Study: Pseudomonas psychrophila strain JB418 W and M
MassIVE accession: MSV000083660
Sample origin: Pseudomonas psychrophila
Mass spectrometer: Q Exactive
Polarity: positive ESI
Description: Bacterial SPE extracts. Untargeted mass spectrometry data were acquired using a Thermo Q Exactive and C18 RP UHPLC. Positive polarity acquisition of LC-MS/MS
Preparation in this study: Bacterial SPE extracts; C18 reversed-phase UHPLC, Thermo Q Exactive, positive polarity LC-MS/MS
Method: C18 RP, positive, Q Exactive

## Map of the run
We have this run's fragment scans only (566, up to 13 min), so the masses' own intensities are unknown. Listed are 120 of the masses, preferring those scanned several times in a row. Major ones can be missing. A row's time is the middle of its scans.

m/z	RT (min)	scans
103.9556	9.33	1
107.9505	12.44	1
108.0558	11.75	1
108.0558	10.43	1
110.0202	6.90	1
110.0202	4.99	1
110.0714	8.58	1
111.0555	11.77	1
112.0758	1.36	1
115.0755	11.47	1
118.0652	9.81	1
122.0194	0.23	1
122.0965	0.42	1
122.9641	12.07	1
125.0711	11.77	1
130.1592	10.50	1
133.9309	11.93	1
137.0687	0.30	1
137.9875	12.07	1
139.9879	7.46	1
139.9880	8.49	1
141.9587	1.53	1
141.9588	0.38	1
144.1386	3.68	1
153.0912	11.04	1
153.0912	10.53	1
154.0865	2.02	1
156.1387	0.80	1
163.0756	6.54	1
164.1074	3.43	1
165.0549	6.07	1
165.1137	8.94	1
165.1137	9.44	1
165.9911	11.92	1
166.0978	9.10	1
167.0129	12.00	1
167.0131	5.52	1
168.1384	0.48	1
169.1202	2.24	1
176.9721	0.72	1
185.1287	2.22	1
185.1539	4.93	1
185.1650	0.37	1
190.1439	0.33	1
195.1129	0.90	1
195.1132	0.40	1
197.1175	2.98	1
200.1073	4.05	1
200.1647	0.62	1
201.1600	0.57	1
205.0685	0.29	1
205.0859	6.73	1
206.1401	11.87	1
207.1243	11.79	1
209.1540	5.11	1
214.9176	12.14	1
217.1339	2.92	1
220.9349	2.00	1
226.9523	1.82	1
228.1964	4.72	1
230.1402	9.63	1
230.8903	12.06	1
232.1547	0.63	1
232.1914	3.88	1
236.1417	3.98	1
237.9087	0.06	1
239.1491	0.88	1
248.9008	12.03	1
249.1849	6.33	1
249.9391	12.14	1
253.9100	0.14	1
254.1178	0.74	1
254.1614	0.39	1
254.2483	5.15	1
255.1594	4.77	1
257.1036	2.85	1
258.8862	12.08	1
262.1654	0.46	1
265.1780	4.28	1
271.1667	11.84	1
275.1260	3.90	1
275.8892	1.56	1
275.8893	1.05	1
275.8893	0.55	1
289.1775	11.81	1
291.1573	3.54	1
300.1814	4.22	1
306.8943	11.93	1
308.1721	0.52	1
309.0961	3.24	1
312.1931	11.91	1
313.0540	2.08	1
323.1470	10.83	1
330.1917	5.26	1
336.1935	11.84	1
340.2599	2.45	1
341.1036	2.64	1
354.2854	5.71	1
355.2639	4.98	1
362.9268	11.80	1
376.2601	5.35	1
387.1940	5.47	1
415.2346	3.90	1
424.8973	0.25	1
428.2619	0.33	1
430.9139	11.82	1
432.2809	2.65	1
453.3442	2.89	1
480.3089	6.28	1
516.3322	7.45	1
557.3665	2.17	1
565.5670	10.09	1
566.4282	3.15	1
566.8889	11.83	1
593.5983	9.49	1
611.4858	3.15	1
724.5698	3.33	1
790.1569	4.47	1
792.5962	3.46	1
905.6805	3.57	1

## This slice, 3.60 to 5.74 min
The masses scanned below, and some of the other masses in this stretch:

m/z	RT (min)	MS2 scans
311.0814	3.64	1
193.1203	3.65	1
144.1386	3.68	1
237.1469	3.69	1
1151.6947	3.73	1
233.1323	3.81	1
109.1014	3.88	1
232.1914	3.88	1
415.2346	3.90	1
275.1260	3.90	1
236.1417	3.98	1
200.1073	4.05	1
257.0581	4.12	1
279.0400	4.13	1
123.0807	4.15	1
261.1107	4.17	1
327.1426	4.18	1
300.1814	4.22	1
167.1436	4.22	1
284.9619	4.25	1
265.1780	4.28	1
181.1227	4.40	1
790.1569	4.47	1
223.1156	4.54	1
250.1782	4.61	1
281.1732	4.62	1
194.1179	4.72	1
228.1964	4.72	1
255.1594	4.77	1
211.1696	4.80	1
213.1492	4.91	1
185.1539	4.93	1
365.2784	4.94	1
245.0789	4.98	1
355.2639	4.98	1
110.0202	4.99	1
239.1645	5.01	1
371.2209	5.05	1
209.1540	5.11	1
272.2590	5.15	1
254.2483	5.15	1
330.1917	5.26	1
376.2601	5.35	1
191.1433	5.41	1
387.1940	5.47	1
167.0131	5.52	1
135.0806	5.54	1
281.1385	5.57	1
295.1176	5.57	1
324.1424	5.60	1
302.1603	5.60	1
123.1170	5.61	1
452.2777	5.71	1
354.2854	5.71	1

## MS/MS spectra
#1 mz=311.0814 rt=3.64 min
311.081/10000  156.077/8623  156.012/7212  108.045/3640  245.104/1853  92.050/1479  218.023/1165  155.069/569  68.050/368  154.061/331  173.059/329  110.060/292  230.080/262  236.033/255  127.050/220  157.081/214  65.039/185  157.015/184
[M+H]+ of Sulfadimethoxine (C12H14N4O4S); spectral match. COc1cc(NS(=O)(=O)c2ccc(N)cc2)nc(OC)n1 The isomer Sulfadoxine (COc1ncnc(NS(=O)(=O)c2ccc(N)cc2)c1OC) fits about as well.

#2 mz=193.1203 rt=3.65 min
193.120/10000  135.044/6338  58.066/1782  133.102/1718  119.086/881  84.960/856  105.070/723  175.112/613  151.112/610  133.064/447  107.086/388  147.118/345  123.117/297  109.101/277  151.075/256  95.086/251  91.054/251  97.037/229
Small ions: 151.112 C10H15O+, 119.086 C9H11+, 105.070 C8H9+.

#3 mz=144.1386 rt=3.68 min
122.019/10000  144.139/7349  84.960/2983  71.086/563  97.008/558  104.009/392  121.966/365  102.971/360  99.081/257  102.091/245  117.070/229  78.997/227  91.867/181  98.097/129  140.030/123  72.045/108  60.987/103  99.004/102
The ion is C8H18NO+. Some main peaks are unassigned, so the spectrum may be mixed.

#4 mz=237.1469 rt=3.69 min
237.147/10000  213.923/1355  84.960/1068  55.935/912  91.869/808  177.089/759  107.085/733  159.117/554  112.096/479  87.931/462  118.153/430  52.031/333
Tentative composition C12H22NaO3+. This scan alone may not settle the call.

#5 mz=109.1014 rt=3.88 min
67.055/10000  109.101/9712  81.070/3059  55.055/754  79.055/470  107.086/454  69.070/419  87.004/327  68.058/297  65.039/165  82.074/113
The ion is C8H13+. Estimated probability 1.00.

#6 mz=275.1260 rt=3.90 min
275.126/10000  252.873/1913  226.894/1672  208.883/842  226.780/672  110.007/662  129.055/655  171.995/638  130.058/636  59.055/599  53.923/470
Tentative composition C14H20NaO4+. Another ion of the same compound would help confirm this.

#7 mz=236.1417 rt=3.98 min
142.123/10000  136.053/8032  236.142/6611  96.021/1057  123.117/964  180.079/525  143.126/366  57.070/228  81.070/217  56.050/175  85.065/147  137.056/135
Small ions: 142.123 C8H16NO+.

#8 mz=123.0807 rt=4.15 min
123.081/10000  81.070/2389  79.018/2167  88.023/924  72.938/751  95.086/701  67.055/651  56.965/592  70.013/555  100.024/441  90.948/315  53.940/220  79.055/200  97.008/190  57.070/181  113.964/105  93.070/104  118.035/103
Likely formula C8H10O ([M+H]+, ion C8H11O+). Estimated probability 0.99.

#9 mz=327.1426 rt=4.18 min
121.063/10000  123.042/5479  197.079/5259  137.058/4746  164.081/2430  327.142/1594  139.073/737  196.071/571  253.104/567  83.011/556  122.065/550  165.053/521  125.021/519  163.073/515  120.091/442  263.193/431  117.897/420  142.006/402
Likely formula C14H24O7 ([M+Na]+, ion C14H24NaO7+). Estimated probability 0.84.

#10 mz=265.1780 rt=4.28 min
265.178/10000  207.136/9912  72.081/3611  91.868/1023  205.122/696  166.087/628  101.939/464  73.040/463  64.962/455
Tentative composition C14H26NaO3+. This scan alone may not settle the call. Estimated probability 0.75.

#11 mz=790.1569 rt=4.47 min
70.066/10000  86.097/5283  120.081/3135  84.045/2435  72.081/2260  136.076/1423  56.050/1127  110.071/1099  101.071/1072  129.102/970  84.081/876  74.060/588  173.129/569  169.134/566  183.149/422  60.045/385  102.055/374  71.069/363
Small ions: 120.081 C8H10N+, 86.097 C5H12N+, 84.045 C4H6NO+, 72.081 C4H10N+, 70.066 C4H8N+. Possible markers: 120.081 (phenylalanine immonium), 86.097 (leucine or isoleucine immonium), 84.045 (glutamate or glutamine fragment).

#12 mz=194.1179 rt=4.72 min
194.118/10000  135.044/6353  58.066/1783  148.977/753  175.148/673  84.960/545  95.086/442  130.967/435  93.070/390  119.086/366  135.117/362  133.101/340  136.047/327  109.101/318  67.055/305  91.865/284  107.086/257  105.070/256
The ion is C11H16NO2+. Estimated probability 1.00.

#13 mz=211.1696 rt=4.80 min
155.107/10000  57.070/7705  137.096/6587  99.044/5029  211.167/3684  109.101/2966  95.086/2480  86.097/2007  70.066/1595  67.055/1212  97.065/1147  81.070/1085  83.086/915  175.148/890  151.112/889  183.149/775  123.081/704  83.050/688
Neutral losses: C4H8 to 155.107. Small ions: 155.107 C9H15O2+, 137.096 C9H13O+, 109.101 C8H13+, 99.044 C5H7O2+, 57.070 C4H9+.

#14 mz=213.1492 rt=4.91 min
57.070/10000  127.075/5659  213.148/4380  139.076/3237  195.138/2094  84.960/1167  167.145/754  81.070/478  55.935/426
Likely formula C12H20O3 ([M+H]+, ion C12H21O3+). Estimated probability 0.87.

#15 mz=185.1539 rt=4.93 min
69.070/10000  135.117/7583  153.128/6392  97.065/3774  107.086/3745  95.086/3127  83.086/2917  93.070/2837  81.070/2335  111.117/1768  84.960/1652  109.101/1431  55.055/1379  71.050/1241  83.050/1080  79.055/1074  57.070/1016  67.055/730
Likely formula C11H20O2 ([M+H]+, ion C11H21O2+). Estimated probability 0.86.

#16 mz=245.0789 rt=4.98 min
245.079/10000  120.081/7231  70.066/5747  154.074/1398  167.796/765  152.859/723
Small ions: 70.066 C4H8N+. Possible markers: 70.066 (proline immonium).

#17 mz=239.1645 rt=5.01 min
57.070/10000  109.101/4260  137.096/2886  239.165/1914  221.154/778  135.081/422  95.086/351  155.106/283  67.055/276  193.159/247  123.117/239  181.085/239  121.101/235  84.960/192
Likely formula C14H22O3 ([M+H]+, ion C14H23O3+). Estimated probability 0.76.
Ranked candidates for C14H22O3 [M+H]+:
- CC(C)(C)C(=O)C12CCC(C)(C(=O)O1)C2(C)C 0.35
- other 0.65

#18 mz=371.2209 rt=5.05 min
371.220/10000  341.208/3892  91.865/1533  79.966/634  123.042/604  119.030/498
Tentative composition C21H32NaO4+. This scan alone may not settle the call. Estimated probability 0.80.

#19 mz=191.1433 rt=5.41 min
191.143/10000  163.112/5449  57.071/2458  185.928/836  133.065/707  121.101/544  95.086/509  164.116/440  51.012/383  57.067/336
Likely formula C13H18O ([M+H]+, ion C13H19O+). Estimated probability 0.83.
Ranked candidates for C13H18O [M+H]+:
- 3-ethyl-1-methoxy-2-methyl-4-[(Z)-prop-1-enyl]benzene, CC=Cc1ccc(OC)c(C)c1CC 0.11
- 6-methyl-8-propan-2-yl-3,4-dihydro-2H-chromene, Cc1cc2c(c(C(C)C)c1)OCCC2 0.08
- other 0.81

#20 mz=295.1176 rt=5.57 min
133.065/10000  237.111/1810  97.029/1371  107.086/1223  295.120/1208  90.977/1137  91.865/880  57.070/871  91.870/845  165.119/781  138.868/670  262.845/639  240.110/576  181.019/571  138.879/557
Tentative formulas, best first: C15H19O6+, score 0.64. If right, neutral C15H18O6, [M+H]+. Neutral losses: C6H10O5 to 133.065. Small ions: 107.086 C8H11+, 97.029 C5H5O2+, 57.070 C4H9+.

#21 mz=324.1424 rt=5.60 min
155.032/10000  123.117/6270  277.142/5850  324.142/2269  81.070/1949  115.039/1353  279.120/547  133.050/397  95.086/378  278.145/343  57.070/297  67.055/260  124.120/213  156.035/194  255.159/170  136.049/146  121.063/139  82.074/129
Likely formula C14H23NO6 ([M+Na]+, ion C14H23NNaO6+). Estimated probability 0.97. Likely class: Fatty Acyls.

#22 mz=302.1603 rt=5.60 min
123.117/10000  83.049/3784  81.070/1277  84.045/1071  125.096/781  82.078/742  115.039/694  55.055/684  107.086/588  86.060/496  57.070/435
Comes out with scan 21, and together they fit one molecule, C14H23NO6, as [M+Na]+ there and [M+H]+ here. So this ion is probably C14H24NO6+.

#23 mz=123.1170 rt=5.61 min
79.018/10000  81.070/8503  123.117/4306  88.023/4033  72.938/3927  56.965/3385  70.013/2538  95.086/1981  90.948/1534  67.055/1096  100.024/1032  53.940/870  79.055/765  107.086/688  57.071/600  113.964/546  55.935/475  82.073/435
The ion is C9H15+.

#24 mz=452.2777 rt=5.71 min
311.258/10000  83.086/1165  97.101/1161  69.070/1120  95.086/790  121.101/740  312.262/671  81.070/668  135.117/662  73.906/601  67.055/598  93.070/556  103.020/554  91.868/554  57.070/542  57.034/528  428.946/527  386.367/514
[M+H]+ of LPE 16:1, C21H42NO7P (rule-based lipid annotation).

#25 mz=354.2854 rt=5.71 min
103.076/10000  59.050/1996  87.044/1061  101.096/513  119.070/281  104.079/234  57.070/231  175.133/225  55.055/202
Likely formula C17H36O6 ([M+NH4]+, ion C17H40NO6+). Estimated probability 0.95.
Ranked candidates for C17H36O6 [M+NH4]+:
- CCCCOCCOCCOCOCCOCCOCCCC 0.42
- other 0.58

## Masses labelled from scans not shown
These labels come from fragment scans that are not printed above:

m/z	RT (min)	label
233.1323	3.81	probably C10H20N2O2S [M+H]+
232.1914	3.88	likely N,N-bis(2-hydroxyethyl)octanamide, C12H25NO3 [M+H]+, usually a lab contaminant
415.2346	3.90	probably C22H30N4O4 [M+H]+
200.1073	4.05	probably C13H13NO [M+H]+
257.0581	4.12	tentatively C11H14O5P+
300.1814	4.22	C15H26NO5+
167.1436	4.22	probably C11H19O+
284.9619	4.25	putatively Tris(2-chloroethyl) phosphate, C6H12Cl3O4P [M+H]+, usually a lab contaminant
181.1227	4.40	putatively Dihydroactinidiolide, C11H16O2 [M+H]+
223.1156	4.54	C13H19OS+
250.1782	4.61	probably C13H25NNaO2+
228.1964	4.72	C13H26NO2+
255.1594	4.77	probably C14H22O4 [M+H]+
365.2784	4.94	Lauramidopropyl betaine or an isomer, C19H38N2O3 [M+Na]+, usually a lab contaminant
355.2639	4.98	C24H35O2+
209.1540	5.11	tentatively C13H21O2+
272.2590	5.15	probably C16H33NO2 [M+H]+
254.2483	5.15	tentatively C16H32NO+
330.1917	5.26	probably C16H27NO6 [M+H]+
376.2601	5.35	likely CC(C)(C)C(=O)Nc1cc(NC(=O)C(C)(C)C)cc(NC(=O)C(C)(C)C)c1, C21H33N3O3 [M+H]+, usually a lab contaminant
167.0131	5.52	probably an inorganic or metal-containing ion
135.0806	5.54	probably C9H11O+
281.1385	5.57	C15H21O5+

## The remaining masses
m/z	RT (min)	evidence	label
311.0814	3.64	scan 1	putatively Sulfadimethoxine or an isomer, C12H14N4O4S [M+H]+, often an added standard
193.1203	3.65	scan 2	not assigned
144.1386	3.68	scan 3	probably C8H18NO+ (the spectrum may be mixed)
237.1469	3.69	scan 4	tentatively C12H22NaO3+
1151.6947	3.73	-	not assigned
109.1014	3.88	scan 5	C8H13+
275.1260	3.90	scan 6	tentatively C14H20NaO4+
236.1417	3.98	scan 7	not assigned
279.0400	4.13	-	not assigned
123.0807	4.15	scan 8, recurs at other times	probably C8H10O [M+H]+ (perhaps background, or a peak's tail)
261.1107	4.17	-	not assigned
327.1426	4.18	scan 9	probably C14H24O7 [M+Na]+
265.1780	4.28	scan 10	tentatively C14H26NaO3+
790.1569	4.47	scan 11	not assigned
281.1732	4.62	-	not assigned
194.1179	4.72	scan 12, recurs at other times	C11H16NO2+ (perhaps background, or a peak's tail)
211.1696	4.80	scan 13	not assigned
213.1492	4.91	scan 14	probably C12H20O3 [M+H]+
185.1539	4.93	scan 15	probably C11H20O2 [M+H]+
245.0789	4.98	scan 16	not assigned
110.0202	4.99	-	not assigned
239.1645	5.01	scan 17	probably C14H22O3 [M+H]+
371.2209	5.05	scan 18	tentatively C21H32NaO4+
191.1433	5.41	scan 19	probably C13H18O [M+H]+
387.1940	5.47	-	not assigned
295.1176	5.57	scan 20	not assigned
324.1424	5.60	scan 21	probably C14H23NO6 [M+Na]+
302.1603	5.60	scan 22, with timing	probably [M+H]+ of the molecule that gives 324.1424 (C14H23NO6)
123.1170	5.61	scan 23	probably C9H15+
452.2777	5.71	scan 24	LPE 16:1, C21H42NO7P [M+H]+
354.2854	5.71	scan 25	probably C17H36O6 [M+NH4]+

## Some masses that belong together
- At 5.60 min, 2 masses probably come from one molecule, C14H23NO6: 324.1424 [M+Na]+ and 302.1603 [M+H]+.